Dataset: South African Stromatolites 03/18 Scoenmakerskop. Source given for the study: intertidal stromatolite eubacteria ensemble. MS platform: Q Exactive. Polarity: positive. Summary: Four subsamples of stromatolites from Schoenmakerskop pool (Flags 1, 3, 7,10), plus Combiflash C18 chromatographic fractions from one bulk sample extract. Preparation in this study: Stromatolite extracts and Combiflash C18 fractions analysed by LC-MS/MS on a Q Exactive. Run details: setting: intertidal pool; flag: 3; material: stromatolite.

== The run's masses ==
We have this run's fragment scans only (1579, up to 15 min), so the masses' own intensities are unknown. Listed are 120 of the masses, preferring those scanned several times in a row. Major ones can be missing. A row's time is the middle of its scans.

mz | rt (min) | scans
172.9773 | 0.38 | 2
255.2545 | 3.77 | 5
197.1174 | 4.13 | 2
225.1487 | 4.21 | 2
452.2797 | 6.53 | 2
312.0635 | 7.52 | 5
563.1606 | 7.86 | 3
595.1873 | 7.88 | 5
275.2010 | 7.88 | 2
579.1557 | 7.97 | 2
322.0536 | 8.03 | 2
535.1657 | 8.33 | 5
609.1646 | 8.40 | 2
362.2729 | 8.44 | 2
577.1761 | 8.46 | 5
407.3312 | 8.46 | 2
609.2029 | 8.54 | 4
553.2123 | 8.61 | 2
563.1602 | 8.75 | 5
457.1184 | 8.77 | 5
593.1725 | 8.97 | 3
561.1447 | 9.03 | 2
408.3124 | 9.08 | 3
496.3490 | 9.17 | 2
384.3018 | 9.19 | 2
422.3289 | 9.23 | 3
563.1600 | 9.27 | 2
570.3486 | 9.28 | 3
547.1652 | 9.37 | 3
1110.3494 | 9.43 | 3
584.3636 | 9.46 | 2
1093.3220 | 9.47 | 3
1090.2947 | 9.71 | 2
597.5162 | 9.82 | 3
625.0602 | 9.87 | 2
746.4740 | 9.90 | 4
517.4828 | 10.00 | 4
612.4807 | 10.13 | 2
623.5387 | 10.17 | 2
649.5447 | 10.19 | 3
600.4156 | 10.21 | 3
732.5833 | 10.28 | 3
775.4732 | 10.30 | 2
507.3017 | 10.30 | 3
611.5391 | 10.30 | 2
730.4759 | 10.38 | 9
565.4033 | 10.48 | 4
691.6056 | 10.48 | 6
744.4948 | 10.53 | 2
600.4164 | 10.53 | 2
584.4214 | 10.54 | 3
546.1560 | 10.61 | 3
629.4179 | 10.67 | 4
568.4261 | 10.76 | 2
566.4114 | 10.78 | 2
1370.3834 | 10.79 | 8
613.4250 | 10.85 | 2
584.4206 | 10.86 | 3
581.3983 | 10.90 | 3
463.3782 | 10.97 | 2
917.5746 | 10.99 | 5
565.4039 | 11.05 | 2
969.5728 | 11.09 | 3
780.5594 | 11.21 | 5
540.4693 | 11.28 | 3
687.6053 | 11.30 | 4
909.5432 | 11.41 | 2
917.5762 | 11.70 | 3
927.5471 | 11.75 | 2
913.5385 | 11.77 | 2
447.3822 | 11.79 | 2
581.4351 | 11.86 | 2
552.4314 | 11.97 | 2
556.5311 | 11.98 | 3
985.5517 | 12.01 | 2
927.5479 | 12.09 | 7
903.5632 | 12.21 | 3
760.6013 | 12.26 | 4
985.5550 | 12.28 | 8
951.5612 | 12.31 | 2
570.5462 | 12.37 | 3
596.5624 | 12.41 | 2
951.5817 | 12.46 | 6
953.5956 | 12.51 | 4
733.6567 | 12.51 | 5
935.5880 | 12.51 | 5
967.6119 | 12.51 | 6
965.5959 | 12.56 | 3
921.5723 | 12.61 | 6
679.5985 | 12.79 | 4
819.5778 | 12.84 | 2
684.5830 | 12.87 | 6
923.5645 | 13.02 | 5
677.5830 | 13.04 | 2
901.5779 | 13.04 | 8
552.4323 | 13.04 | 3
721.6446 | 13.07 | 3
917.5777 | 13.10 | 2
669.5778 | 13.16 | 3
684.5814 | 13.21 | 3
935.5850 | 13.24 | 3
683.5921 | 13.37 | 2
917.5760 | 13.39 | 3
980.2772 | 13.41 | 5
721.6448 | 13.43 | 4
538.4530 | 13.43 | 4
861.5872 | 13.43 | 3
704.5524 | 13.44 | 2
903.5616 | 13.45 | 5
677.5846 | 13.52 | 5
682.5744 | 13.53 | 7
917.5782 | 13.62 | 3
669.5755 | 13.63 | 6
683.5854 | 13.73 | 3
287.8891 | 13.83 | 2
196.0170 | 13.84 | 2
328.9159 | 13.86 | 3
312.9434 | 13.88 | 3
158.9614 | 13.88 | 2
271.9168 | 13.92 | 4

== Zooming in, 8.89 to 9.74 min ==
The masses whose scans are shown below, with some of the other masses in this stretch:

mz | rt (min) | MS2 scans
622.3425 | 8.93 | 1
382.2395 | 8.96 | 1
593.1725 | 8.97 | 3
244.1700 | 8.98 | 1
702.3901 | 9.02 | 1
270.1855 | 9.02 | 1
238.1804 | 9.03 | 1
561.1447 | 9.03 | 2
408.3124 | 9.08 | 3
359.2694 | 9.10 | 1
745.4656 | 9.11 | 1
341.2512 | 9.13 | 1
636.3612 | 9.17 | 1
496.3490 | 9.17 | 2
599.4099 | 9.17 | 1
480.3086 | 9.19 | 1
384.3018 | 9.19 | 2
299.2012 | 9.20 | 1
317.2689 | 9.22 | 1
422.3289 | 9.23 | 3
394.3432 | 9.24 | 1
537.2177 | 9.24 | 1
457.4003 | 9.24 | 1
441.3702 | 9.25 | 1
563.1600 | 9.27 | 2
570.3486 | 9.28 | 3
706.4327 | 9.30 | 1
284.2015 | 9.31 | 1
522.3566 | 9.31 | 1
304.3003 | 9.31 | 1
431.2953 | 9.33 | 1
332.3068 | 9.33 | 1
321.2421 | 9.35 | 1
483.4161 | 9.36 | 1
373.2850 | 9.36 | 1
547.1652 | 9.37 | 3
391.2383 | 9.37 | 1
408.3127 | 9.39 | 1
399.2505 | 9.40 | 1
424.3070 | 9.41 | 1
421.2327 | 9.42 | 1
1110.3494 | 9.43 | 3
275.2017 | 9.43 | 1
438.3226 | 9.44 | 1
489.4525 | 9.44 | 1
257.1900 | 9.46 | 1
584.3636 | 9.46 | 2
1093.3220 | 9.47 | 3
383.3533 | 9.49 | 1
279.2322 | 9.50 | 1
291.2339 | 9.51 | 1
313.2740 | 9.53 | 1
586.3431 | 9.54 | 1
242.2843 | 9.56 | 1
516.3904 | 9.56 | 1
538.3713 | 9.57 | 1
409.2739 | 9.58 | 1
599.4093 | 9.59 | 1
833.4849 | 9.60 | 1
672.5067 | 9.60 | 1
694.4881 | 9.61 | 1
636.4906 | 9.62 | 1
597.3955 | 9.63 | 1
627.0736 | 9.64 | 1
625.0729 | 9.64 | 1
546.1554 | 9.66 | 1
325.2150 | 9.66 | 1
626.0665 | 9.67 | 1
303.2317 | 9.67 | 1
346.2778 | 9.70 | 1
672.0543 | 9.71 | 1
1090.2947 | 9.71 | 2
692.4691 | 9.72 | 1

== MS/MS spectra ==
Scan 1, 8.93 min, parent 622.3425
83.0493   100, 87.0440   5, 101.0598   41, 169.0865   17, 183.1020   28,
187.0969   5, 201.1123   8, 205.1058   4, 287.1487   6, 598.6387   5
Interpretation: Ion C29H52NO13+, likely [M+NH4]+ of C29H48O13; structure open. Class: Carboxylic acids and derivatives.
Peaks:
  m/z 83.0493 C5H7O+
  m/z 87.0440 C4H7O2+
  m/z 101.0598 C5H9O2+
  m/z 169.0865 C9H13O3+
  m/z 183.1020 C10H15O3+
  m/z 187.0969 C9H15O4+
  m/z 201.1123 C10H17O4+
  m/z 287.1487 C14H23O6+

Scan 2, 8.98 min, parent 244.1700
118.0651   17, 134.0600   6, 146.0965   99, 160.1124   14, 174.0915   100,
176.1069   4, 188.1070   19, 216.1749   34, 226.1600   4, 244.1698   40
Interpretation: Ion C16H22NO+, likely [M+H]+ of C16H21NO; structure open.
Peaks:
  m/z 118.0651 C8H8N+
  m/z 134.0600 C8H8NO+
  m/z 146.0965 C10H12N+ loss of C6H10O
  m/z 160.1124 C11H14N+ loss of C5H8O
  m/z 174.0915 C11H12NO+ loss of C5H10
  m/z 176.1069 C11H14NO+ loss of C5H8
  m/z 188.1070 C12H14NO+ loss of C4H8
  m/z 216.1749 C15H22N+ loss of CO
  m/z 226.1600 C16H20N+ loss of H2O
  m/z 244.1698 C16H22NO+ (precursor)

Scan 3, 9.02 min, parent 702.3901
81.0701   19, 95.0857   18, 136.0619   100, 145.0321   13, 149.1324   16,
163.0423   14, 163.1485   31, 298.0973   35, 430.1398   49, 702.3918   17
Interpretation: Small ions: 163.1485 C12H19+, 149.1324 C11H17+, 95.0857 C7H11+, 81.0701 C6H9+.

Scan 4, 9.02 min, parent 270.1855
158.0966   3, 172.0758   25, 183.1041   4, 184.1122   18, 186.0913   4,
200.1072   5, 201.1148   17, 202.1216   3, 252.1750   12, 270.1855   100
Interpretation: Ion C18H24NO+, likely [M+H]+ of C18H23NO; structure open.
Peaks:
  m/z 158.0966 C11H12N+
  m/z 172.0758 C11H10NO+ loss of C7H14
  m/z 183.1041 C13H13N+•
  m/z 184.1122 C13H14N+ loss of C5H10O
  m/z 186.0913 C12H12NO+ loss of C6H12
  m/z 200.1072 C13H14NO+ loss of C5H10
  m/z 201.1148 C13H15NO+•
  m/z 252.1750 C18H22N+ loss of H2O
  m/z 270.1855 C18H24NO+ (precursor)

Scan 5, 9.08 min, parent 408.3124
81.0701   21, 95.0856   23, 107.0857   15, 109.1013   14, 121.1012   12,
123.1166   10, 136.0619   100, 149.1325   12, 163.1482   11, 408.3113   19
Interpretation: Ion C25H38N5+, likely [M+H]+ of C25H37N5; structure open.
Structure candidates for C25H37N5 [M+H]+, most likely first:
  C=C1CCC2C(C)(C)CCCC2(C)C1CCC(C)=CCn1cnc2ncnc(N)c21 (in silico) (7%)
  CC(C)=CCCC(C)=CCCC(C)=CCCC(C)=CCn1cnc2ncnc(N)c21 (5%)
  CC(=CCn1cnc2ncnc(N)c21)CCC1(C)C(C)CCC2(C)C(C)=CCCC21 (in silico) (4%)
  CC(=CCn1cnc2ncnc(N)c21)CCC1(C)C2=CCCC(C)(C)C2CCC1C (in silico) (3%)
  none of these (81%)
Peaks:
  m/z 81.0701 C6H9+
  m/z 95.0856 C7H11+
  m/z 107.0857 C8H11+
  m/z 109.1013 C8H13+
  m/z 121.1012 C9H13+
  m/z 123.1166 C9H15+
  m/z 136.0619 C5H6N5+
  m/z 149.1325 C11H17+
  m/z 163.1482 C12H19+
  m/z 408.3113 C25H38N5+ (precursor)

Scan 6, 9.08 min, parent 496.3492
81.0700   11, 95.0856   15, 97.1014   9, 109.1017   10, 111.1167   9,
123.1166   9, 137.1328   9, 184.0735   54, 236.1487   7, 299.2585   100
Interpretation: Small ions: 137.1328 C10H17+, 123.1166 C9H15+, 111.1167 C8H15+, 109.1017 C8H13+, 97.1014 C7H13+, 95.0856 C7H11+, 81.0700 C6H9+.

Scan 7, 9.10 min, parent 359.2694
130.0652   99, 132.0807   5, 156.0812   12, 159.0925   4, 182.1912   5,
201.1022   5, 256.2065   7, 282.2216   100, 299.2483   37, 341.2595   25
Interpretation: Ion C22H35N2O2+, likely [M+H]+ of C22H34N2O2; structure open. Class: Indoles and derivatives.
Structure candidates for C22H34N2O2 [M+H]+, most likely first:
  CCCCCCCCCC(O)C(Cc1c[nH]c2ccccc12)NC(C)=O (in silico) (20%)
  none of these (80%)
Peaks:
  m/z 130.0652 C9H8N+
  m/z 132.0807 C9H10N+
  m/z 156.0812 C11H10N+
  m/z 182.1912 C12H24N+
  m/z 201.1022 C12H13N2O+
  m/z 256.2065 C18H26N+
  m/z 282.2216 C20H28N+ loss of C2H7NO2
  m/z 299.2483 C20H31N2+ loss of C2H4O2
  m/z 341.2595 C22H33N2O+ loss of H2O

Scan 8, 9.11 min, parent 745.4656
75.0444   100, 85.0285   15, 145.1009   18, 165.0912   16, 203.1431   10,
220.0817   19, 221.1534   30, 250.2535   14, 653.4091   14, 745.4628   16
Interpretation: Best ion formula, uncertain: C46H65O8+.
Peaks:
  m/z 75.0444 C3H7O2+
  m/z 85.0285 C4H5O2+
  m/z 145.1009 C11H13+
  m/z 165.0912 C10H13O2+
  m/z 203.1431 C14H19O+
  m/z 221.1534 C14H21O2+
  m/z 653.4091 C39H57O8+ loss of C7H8
  m/z 745.4628 C46H65O8+ (precursor)

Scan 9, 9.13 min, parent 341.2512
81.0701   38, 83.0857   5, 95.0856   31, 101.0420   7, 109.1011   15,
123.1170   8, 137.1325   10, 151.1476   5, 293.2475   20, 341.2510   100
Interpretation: Best ion formula, uncertain: C20H37O2S+.
Peaks:
  m/z 81.0701 C6H9+
  m/z 83.0857 C6H11+
  m/z 95.0856 C7H11+
  m/z 101.0420 C5H9S+
  m/z 109.1011 C8H13+
  m/z 123.1170 C9H15+
  m/z 137.1325 C10H17+
  m/z 151.1476 C11H19+
  m/z 293.2475 C19H33O2+ loss of CH4S
  m/z 341.2510 C20H37O2S+ (precursor)

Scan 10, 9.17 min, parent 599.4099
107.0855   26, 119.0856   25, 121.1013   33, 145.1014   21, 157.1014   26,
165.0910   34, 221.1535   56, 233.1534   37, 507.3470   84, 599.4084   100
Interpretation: Ion formula C40H55O4+; adduct and structure open.
Peaks:
  m/z 107.0855 C8H11+
  m/z 119.0856 C9H11+
  m/z 121.1013 C9H13+
  m/z 145.1014 C11H13+
  m/z 157.1014 C12H13+
  m/z 165.0910 C10H13O2+
  m/z 221.1535 C14H21O2+
  m/z 233.1534 C15H21O2+
  m/z 507.3470 C33H47O4+ loss of C7H8
  m/z 599.4084 C40H55O4+ (precursor)

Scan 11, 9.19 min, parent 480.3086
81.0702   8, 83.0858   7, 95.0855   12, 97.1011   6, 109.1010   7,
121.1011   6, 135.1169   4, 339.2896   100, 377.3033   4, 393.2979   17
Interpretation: Lipid: LPE 18:1 (C23H46NO7P, [M+H]+).
Peaks:
  m/z 81.0702 C6H9+
  m/z 83.0858 C6H11+
  m/z 95.0855 C7H11+
  m/z 97.1011 C7H13+
  m/z 109.1010 C8H13+
  m/z 121.1011 C9H13+
  m/z 135.1169 C10H15+
  m/z 339.2896 C21H39O3+

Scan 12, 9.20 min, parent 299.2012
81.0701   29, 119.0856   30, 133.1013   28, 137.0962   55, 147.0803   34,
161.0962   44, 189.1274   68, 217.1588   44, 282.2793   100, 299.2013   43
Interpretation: Ion formula C20H27O2+; adduct and structure open.
Structure candidates for C20H26O2 [M+H]+, most likely first:
  4-oxoretinal, CC(C=CC=C(C)C=CC1=C(C)C(=O)CCC1(C)C)=CC=O (17%)
  CC(C=CC=C(C)C=CC1=C(C)C(=O)CC(C)(C)C1)=CC=O (5%)
  CC(=O)C(C)=CC=CC=CC=CC1=C(C)C(=O)CCC1(C)C (4%)
  none of these (74%)
Peaks:
  m/z 81.0701 C6H9+
  m/z 119.0856 C9H11+
  m/z 133.1013 C10H13+
  m/z 137.0962 C9H13O+
  m/z 147.0803 C10H11O+
  m/z 161.0962 C11H13O+
  m/z 189.1274 C13H17O+
  m/z 217.1588 C15H21O+ loss of C5H6O
  m/z 299.2013 C20H27O2+ (precursor)

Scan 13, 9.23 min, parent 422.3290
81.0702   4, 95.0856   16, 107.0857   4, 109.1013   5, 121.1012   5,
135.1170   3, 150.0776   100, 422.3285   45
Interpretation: Ion C26H40N5+, likely [M]+ of C26H40N5; structure open.
Structure candidates for C26H40N5 [M]+, most likely first:
  CC(=CC[n+]1cn(C)c2ncnc(N)c21)CCC1(C)C(C)CCC2(C)C(C)=CCCC21 (17%)
  CC(=CCn1c[n+](C)c2ncnc(N)c21)CCC1(C)C2=CCCC(C)(C)C2CCC1C (13%)
  CC(=CCn1c[n+](C)c2c(N)ncnc21)CCC1(C)C(C)CCC2(C)C(C)=CCCC21 (12%)
  agelasine D, C=C1CCC2C(C)(C)CCCC2(C)C1CCC(C)=CCn1c[n+](C)c2ncnc(N)c21 (7%)
  CC(=CC[N+]1=CN(C)c2nncc(N)c21)CCC1(C)C2=CCCC(C)(C)C2CCC1C (7%)
  none of these (44%)
Peaks:
  m/z 81.0702 C6H9+
  m/z 95.0856 C7H11+
  m/z 109.1013 C8H13+
  m/z 121.1012 C9H13+
  m/z 150.0776 C6H8N5+
  m/z 422.3285 C26H40N5+ (precursor)

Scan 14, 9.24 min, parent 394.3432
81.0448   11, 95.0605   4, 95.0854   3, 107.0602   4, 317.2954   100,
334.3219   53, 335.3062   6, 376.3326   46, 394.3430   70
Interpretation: Best ion formula, uncertain: C23H44N3O2+.
Peaks:
  m/z 81.0448 C4H5N2+
  m/z 317.2954 C21H37N2+ loss of C2H7NO2
  m/z 334.3219 C21H40N3+ loss of C2H4O2
  m/z 335.3062 C21H39N2O+ loss of C2H5NO
  m/z 376.3326 C23H42N3O+ loss of H2O
  m/z 394.3430 C23H44N3O2+ (precursor)

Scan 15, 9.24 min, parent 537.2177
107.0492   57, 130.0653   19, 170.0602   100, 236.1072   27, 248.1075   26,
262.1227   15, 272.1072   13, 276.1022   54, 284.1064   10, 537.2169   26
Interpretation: Ion C36H29N2O3+, likely [M+H]+ of C36H28N2O3; structure open.
Peaks:
  m/z 107.0492 C7H7O+
  m/z 130.0653 C9H8N+
  m/z 170.0602 C11H8NO+
  m/z 236.1072 C16H14NO+
  m/z 248.1075 C17H14NO+
  m/z 262.1227 C18H16NO+
  m/z 272.1072 C19H14NO+
  m/z 276.1022 C18H14NO2+
  m/z 284.1064 C20H14NO+
  m/z 537.2169 C36H29N2O3+ (precursor)

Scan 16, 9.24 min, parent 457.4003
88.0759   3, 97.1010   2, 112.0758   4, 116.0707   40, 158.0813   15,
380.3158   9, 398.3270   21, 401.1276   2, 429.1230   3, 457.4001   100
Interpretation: Ion formula C26H53N2O4+; adduct and structure open.
Peaks:
  m/z 88.0759 C4H10NO+
  m/z 97.1010 C7H13+
  m/z 112.0758 C6H10NO+
  m/z 116.0707 C5H10NO2+
  m/z 158.0813 C7H12NO3+
  m/z 380.3158 C23H42NO3+
  m/z 398.3270 C23H44NO4+ loss of C3H9N
  m/z 457.4001 C26H53N2O4+ (precursor)

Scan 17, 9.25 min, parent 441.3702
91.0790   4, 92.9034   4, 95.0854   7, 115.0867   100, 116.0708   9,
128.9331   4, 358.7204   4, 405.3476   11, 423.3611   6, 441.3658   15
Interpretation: Ion C25H49N2O4+, likely [M+H]+ of C25H48N2O4; structure open. Class: Carboxylic acids and derivatives.
Peaks:
  m/z 95.0854 C7H11+
  m/z 115.0867 C5H11N2O+
  m/z 116.0708 C5H10NO2+
  m/z 405.3476 C25H45N2O2+ loss of 2 H2O
  m/z 441.3658 C25H49N2O4+ (precursor)

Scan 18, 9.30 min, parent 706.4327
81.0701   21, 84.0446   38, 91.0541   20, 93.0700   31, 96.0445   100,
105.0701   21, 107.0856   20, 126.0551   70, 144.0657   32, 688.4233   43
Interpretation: Precursor loses H2O to 688.4233. Formula candidates: C42H60NO8+ 0.77. The first would be C42H59NO8 as [M+H]+. Under C42H60NO8+: assigned ions: 688.4233 C42H58NO7+, 144.0657 C6H10NO3+, 126.0551 C6H8NO2+, 107.0856 C8H11+, 105.0701 C8H9+, 96.0445 C5H6NO+, 93.0700 C7H9+, 91.0541 C7H7+, 84.0446 C4H6NO+, 81.0701 C6H9+.

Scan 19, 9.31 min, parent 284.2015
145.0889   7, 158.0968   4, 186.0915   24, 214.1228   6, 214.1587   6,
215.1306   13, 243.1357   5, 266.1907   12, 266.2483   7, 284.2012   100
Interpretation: Ion C19H26NO+, likely [M+H]+ of C19H25NO; structure open.
Peaks:
  m/z 145.0889 C10H11N+•
  m/z 158.0968 C11H12N+
  m/z 186.0915 C12H12NO+ loss of C7H14
  m/z 214.1228 C14H16NO+ loss of C5H10
  m/z 214.1587 C15H20N+ loss of C4H6O
  m/z 215.1306 C14H17NO+•
  m/z 266.1907 C19H24N+ loss of H2O
  m/z 284.2012 C19H26NO+ (precursor)

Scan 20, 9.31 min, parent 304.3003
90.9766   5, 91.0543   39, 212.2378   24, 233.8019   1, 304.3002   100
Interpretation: Benzododecinium, CCCCCCCCCCCC[N+](C)(C)Cc1ccccc1 or a close isomer (C21H38N, [M]+). Class: Benzene and substituted derivatives.
Structure candidates for C21H38N [M]+, most likely first:
  Benzododecinium, CCCCCCCCCCCC[N+](C)(C)Cc1ccccc1 (49%)
  none of these (51%)
Peaks:
  m/z 91.0543 C7H7+
  m/z 212.2378 C14H30N+ loss of C7H8
  m/z 304.3002 C21H38N+ (precursor)

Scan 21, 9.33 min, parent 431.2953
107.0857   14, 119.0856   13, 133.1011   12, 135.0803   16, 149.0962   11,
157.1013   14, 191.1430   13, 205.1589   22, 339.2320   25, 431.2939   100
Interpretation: Formula candidates: C30H39O2+ 0.80. Under C30H39O2+: peaks explained: 339.2320 C23H31O2+, 205.1589 C14H21O+, 191.1430 C13H19O+, 157.1013 C12H13+, 149.0962 C10H13O+, 135.0803 C9H11O+, 133.1011 C10H13+, 119.0856 C9H11+, 107.0857 C8H11+.

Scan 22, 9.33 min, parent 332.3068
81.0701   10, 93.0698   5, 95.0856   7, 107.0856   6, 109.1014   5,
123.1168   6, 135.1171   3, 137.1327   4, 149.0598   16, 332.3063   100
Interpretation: Small ions: 137.1327 C10H17+, 135.1171 C10H15+, 123.1168 C9H15+, 109.1014 C8H13+, 107.0856 C8H11+, 95.0856 C7H11+, 93.0698 C7H9+, 81.0701 C6H9+.

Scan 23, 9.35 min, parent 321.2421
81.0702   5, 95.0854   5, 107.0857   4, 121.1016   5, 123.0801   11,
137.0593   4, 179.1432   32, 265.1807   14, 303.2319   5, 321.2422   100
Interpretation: Ion formula C20H33O3+; adduct and structure open.
Peaks:
  m/z 81.0702 C6H9+
  m/z 95.0854 C7H11+
  m/z 107.0857 C8H11+
  m/z 121.1016 C9H13+
  m/z 123.0801 C8H11O+
  m/z 137.0593 C8H9O2+
  m/z 179.1432 C12H19O+
  m/z 265.1807 C16H25O3+ loss of C4H8
  m/z 303.2319 C20H31O2+ loss of H2O
  m/z 321.2422 C20H33O3+ (precursor)

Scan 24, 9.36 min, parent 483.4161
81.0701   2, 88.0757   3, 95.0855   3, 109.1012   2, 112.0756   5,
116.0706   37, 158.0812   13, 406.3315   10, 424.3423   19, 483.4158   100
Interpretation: Best ion formula, uncertain: C28H55N2O4+. Class: Carboxylic acids and derivatives.
Peaks:
  m/z 81.0701 C6H9+
  m/z 88.0757 C4H10NO+
  m/z 95.0855 C7H11+
  m/z 109.1012 C8H13+
  m/z 112.0756 C6H10NO+
  m/z 116.0706 C5H10NO2+
  m/z 158.0812 C7H12NO3+
  m/z 406.3315 C25H44NO3+
  m/z 424.3423 C25H46NO4+ loss of C3H9N
  m/z 483.4158 C28H55N2O4+ (precursor)

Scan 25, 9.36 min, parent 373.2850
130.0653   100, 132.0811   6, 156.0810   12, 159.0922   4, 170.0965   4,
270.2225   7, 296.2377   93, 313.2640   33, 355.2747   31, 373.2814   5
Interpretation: Ion C23H37N2O2+, likely [M+H]+ of C23H36N2O2; structure open. Class: Indoles and derivatives.
Structure candidates for C23H36N2O2 [M+H]+, most likely first:
  CCCCCCCCCCC(O)C(Cc1c[nH]c2ccccc12)NC(C)=O (in silico) (20%)
  none of these (80%)
Peaks:
  m/z 130.0653 C9H8N+
  m/z 132.0811 C9H10N+
  m/z 156.0810 C11H10N+
  m/z 159.0922 C10H11N2+
  m/z 170.0965 C12H12N+
  m/z 270.2225 C19H28N+
  m/z 296.2377 C21H30N+ loss of C2H7NO2
  m/z 313.2640 C21H33N2+ loss of C2H4O2
  m/z 355.2747 C23H35N2O+ loss of H2O
  m/z 373.2814 C23H37N2O2+ (precursor)

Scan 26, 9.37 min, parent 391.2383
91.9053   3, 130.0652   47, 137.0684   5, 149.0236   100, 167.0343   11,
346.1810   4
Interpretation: Small ions: 130.0652 C9H8N+. Possible markers: 130.0652 (indole methylene). Formula candidates: C17H35N4O4S+ 0.10.

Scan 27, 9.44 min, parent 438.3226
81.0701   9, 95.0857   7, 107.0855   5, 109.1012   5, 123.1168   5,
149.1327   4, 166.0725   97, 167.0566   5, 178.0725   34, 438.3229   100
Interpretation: Ion C26H40N5O+, likely [M+H]+ of C26H39N5O; structure open. Class: Prenol lipids.
Structure candidates for C26H39N5O [M+H]+, most likely first:
  C=C1CCC2C(C)(C)CCCC2(C)C1CCC(C)=CCn1c(=O)n(C)c2ncnc(N)c21 (7%)
  CC(=CCn1c(=O)n(C)c2ncnc(N)c21)CCC1(C)C(C)CCC2(C)C(C)=CCCC21 (7%)
  C=C1CCC2C(C)(C)CCCC2(C)C1CCC(C)=CCn1c[n+](C)c2ncnc(N[O-])c21 (4%)
  none of these (82%)
Peaks:
  m/z 81.0701 C6H9+
  m/z 95.0857 C7H11+
  m/z 107.0855 C8H11+
  m/z 109.1012 C8H13+
  m/z 123.1168 C9H15+
  m/z 149.1327 C11H17+
  m/z 166.0725 C6H8N5O+
  m/z 178.0725 C7H8N5O+
  m/z 438.3229 C26H40N5O+ (precursor)

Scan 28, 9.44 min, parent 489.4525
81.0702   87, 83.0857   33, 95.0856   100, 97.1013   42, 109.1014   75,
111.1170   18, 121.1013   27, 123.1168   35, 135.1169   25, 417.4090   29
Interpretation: Ion C29H61O5+, likely [M+H]+ of C29H60O5; structure open. Class: Fatty Acyls.
Peaks:
  m/z 81.0702 C6H9+
  m/z 83.0857 C6H11+
  m/z 95.0856 C7H11+
  m/z 97.1013 C7H13+
  m/z 109.1014 C8H13+
  m/z 111.1170 C8H15+
  m/z 121.1013 C9H13+
  m/z 123.1168 C9H15+
  m/z 135.1169 C10H15+
  m/z 417.4090 C29H53O+

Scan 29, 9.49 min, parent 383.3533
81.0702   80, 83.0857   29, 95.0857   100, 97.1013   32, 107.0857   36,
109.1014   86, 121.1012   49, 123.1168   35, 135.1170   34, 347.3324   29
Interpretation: Level 3: related to the [M+H-H2O]+ ion of Panaxatriol, CC1(C)CCCC(C)(C2CCC3(C)C2C(O)CC2C4(C)CCC(O)C(C)(C)C4C(O)CC23C)O1, with -C6H4 (-76.0313 Da). Ion formula C24H47O3+. Treat the relationship as a lead only.
Peaks:
  m/z 81.0702 C6H9+
  m/z 83.0857 C6H11+
  m/z 95.0857 C7H11+
  m/z 97.1013 C7H13+
  m/z 107.0857 C8H11+
  m/z 109.1014 C8H13+
  m/z 121.1012 C9H13+
  m/z 123.1168 C9H15+
  m/z 135.1170 C10H15+
  m/z 347.3324 C24H43O+ loss of 2 H2O

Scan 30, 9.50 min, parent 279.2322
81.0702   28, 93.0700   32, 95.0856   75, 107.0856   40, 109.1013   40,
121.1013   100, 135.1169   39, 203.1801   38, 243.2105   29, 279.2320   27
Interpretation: Ion formula C18H31O2+; adduct and structure open. Another ion of the same compound would help confirm this.
Peaks:
  m/z 81.0702 C6H9+
  m/z 93.0700 C7H9+
  m/z 95.0856 C7H11+
  m/z 107.0856 C8H11+
  m/z 109.1013 C8H13+
  m/z 121.1013 C9H13+
  m/z 135.1169 C10H15+
  m/z 203.1801 C15H23+ loss of C3H8O2
  m/z 243.2105 C18H27+ loss of 2 H2O
  m/z 279.2320 C18H31O2+ (precursor)

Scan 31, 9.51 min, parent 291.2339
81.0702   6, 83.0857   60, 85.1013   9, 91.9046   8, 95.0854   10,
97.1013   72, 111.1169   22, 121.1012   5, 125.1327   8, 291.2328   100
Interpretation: Small ions: 125.1327 C9H17+, 121.1012 C9H13+, 111.1169 C8H15+, 97.1013 C7H13+, 85.1013 C6H13+, 83.0857 C6H11+, 81.0702 C6H9+.

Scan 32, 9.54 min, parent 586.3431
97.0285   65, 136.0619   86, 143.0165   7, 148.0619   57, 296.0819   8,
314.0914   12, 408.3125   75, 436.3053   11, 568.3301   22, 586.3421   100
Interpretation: Unassigned.

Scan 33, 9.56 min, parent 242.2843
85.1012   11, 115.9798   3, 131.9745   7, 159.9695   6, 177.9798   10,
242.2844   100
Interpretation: Ion formula C16H36N+; adduct and structure open.

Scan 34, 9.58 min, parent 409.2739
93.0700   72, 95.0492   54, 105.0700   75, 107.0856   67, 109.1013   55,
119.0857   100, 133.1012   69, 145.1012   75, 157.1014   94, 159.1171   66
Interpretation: Ion C27H37O3+, likely [M+H]+ of C27H36O3; structure open.
Structure candidates for C27H36O3 [M+H]+, most likely first:
  Apo-10'-violaxanthal, CC(C=CC=O)=CC=CC=C(C)C=CC=C(C)C=CC12OC1(C)CC(O)CC2(C)C (11%)
  CC(C=CC=O)=CC=CC=C(C)C=CC=C(C)C1C=C2C(C)(C)CC(O)CC2(C)O1 (in silico) (5%)
  CC(=O)CCCC(C)(C)C(=O)C=CC(C)=CC=CC(C)=CC=CC=C(C)C=CC=O (3%)
  none of these (81%)
Peaks:
  m/z 93.0700 C7H9+
  m/z 95.0492 C6H7O+
  m/z 105.0700 C8H9+
  m/z 107.0856 C8H11+
  m/z 109.1013 C8H13+
  m/z 119.0857 C9H11+
  m/z 133.1012 C10H13+
  m/z 145.1012 C11H13+
  m/z 157.1014 C12H13+
  m/z 159.1171 C12H15+

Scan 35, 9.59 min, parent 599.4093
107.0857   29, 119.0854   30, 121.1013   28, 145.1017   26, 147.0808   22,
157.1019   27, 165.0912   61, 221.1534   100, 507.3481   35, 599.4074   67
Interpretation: Ion formula C40H55O4+; adduct and structure open. Class: Prenol lipids.
Peaks:
  m/z 107.0857 C8H11+
  m/z 119.0854 C9H11+
  m/z 121.1013 C9H13+
  m/z 145.1017 C11H13+
  m/z 147.0808 C10H11O+
  m/z 157.1019 C12H13+
  m/z 165.0912 C10H13O2+
  m/z 221.1534 C14H21O2+
  m/z 507.3481 C33H47O4+ loss of C7H8
  m/z 599.4074 C40H55O4+ (precursor)

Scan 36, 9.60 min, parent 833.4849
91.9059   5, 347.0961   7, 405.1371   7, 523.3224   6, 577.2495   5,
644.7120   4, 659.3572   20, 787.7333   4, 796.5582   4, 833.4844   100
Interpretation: A weak lead: SQDG 32:0, C41H78O12S, [M+K]+. Another ion of the same compound would help confirm this.
Peaks:
  m/z 523.3224 C28H52KO4S+
  m/z 659.3572 C32H60KO9S+
  m/z 833.4844 C41H78KO12S+ (precursor)

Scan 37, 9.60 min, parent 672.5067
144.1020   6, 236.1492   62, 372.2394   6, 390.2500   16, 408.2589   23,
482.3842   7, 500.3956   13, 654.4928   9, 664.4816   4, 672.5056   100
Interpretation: Formula candidates: C37H70NO9+ 0.79. The first would be C37H69NO9 as [M+H]+. Under C37H70NO9+: assigned product ions: 654.4928 C37H68NO8+, 500.3956 C28H54NO6+, 482.3842 C28H52NO5+, 408.2589 C19H38NO8+, 390.2500 C19H36NO7+, 372.2394 C19H34NO6+, 236.1492 C10H22NO5+, 144.1020 C7H14NO2+.

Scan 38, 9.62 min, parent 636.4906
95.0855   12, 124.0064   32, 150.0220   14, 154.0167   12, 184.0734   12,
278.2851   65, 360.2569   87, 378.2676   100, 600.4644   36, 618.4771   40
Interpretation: Ion C34H70NO7S+, likely [M+H]+ of C34H69NO7S; structure open.
Peaks:
  m/z 95.0855 C7H11+
  m/z 124.0064 C2H6NO3S+
  m/z 150.0220 C4H8NO3S+
  m/z 154.0167 C3H8NO4S+
  m/z 278.2851 C19H36N+
  m/z 360.2569 C19H38NO3S+
  m/z 378.2676 C19H40NO4S+
  m/z 600.4644 C34H66NO5S+ loss of 2 H2O
  m/z 618.4771 C34H68NO6S+ loss of H2O

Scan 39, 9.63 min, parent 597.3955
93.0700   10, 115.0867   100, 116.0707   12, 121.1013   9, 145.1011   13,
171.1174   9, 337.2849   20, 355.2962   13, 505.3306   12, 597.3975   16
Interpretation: Best ion formula, uncertain: C40H53O4+. Some main peaks are unassigned, so the spectrum may be mixed.

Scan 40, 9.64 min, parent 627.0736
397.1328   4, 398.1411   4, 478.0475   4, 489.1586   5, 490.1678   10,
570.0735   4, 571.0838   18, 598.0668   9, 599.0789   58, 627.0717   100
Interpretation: Precursor loses CO to 599.0789.

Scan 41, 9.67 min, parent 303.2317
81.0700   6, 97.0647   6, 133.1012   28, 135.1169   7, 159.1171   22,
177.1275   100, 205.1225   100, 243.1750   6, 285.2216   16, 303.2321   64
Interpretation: Ion formula C20H31O2+; adduct and structure open.
Peaks:
  m/z 81.0700 C6H9+
  m/z 97.0647 C6H9O+
  m/z 133.1012 C10H13+
  m/z 135.1169 C10H15+
  m/z 159.1171 C12H15+
  m/z 177.1275 C12H17O+
  m/z 205.1225 C13H17O2+ loss of C7H14
  m/z 243.1750 C17H23O+ loss of C3H8O
  m/z 285.2216 C20H29O+ loss of H2O
  m/z 303.2321 C20H31O2+ (precursor)

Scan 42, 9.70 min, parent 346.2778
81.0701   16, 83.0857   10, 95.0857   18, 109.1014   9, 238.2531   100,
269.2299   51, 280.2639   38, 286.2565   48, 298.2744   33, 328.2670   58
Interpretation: Ion C19H40NO2S+, likely [M+H]+ of C19H39NO2S; structure open. Class: Carboxylic acids and derivatives.
Peaks:
  m/z 81.0701 C6H9+
  m/z 83.0857 C6H11+
  m/z 95.0857 C7H11+
  m/z 109.1014 C8H13+
  m/z 238.2531 C16H32N+
  m/z 269.2299 C17H33S+ loss of C2H7NO2
  m/z 280.2639 C18H34NO+
  m/z 286.2565 C17H36NS+ loss of C2H4O2
  m/z 298.2744 C18H36NO2+ loss of CH4S
  m/z 328.2670 C19H38NOS+ loss of H2O

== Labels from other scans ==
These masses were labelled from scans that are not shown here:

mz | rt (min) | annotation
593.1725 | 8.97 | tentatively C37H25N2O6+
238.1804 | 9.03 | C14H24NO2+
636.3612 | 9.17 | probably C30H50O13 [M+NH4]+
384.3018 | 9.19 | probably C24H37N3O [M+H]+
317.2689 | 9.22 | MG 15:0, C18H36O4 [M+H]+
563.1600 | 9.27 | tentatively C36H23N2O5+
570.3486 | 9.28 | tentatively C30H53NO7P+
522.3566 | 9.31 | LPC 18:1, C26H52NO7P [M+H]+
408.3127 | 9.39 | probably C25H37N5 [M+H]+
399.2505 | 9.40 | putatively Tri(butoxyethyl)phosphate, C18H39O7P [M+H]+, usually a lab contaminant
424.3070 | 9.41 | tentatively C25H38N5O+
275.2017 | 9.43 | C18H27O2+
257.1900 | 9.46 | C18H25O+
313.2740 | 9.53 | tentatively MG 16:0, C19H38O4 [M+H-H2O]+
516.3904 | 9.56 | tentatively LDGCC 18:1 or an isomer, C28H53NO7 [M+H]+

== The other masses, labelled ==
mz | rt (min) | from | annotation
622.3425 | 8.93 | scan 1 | probably C29H48O13 [M+NH4]+
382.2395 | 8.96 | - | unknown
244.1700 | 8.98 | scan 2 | probably C16H21NO [M+H]+
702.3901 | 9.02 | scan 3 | unknown
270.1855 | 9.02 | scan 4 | probably C18H23NO [M+H]+
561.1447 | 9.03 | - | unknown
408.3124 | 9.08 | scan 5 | probably C25H37N5 [M+H]+
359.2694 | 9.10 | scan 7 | probably C22H34N2O2 [M+H]+
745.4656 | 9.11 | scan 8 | tentatively C46H65O8+
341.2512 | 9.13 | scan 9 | tentatively C20H37O2S+
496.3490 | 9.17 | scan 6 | unknown
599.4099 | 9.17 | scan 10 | C40H55O4+
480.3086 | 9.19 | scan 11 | LPE 18:1, C23H46NO7P [M+H]+
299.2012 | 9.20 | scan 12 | C20H27O2+
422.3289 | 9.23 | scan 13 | probably C26H40N5 [M]+
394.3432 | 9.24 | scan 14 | tentatively C23H44N3O2+
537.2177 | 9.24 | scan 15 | probably C36H28N2O3 [M+H]+
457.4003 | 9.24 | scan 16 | C26H53N2O4+
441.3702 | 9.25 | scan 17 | probably C25H48N2O4 [M+H]+
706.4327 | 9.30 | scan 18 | unknown
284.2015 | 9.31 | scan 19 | probably C19H25NO [M+H]+
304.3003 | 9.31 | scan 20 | Benzododecinium or an isomer, C21H38N [M]+, usually a lab contaminant
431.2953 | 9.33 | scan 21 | unknown
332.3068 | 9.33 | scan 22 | unknown
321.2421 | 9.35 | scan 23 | C20H33O3+
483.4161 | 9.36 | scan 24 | tentatively C28H55N2O4+
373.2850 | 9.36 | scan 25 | probably C23H36N2O2 [M+H]+
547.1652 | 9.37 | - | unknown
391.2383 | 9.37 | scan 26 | unknown
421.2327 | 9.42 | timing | probably [M+Na]+ of the molecule that gives 399.2505 (putatively Tri(butoxyethyl)phosphate), usually a lab contaminant
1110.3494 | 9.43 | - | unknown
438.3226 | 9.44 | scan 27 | probably C26H39N5O [M+H]+
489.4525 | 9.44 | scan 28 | probably C29H60O5 [M+H]+
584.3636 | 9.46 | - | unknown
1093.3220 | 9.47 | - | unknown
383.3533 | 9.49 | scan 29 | C24H47O3+
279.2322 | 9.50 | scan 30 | probably C18H31O2+
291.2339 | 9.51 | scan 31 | unknown
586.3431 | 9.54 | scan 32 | unknown
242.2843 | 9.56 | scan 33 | probably C16H36N+
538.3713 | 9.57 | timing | probably [M+Na]+ of the molecule that gives 516.3904 (tentatively LDGCC 18:1 or an isomer)
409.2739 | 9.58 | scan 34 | probably C27H36O3 [M+H]+
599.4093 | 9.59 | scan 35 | C40H55O4+
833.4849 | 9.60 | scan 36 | tentatively SQDG 32:0, C41H78O12S [M+K]+
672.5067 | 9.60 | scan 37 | unknown
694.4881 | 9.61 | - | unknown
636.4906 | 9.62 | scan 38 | probably C34H69NO7S [M+H]+
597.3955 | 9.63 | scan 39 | tentatively C40H53O4+ (the spectrum may be mixed)
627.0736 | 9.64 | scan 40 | unknown
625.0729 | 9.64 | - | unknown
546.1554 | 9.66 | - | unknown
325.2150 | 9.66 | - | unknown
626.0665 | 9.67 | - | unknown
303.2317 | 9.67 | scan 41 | C20H31O2+
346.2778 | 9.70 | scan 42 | probably C19H39NO2S [M+H]+
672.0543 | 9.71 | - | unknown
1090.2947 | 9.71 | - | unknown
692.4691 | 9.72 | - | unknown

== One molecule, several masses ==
- At 9.40 min, 2 masses probably come from one molecule, putatively Tri(butoxyethyl)phosphate (C18H39O7P), usually a lab contaminant: 399.2505 [M+H]+ and 421.2327 [M+Na]+.
- At 9.56 min, 2 masses probably come from one molecule, tentatively LDGCC 18:1 or an isomer (C28H53NO7): 516.3904 [M+H]+ and 538.3713 [M+Na]+.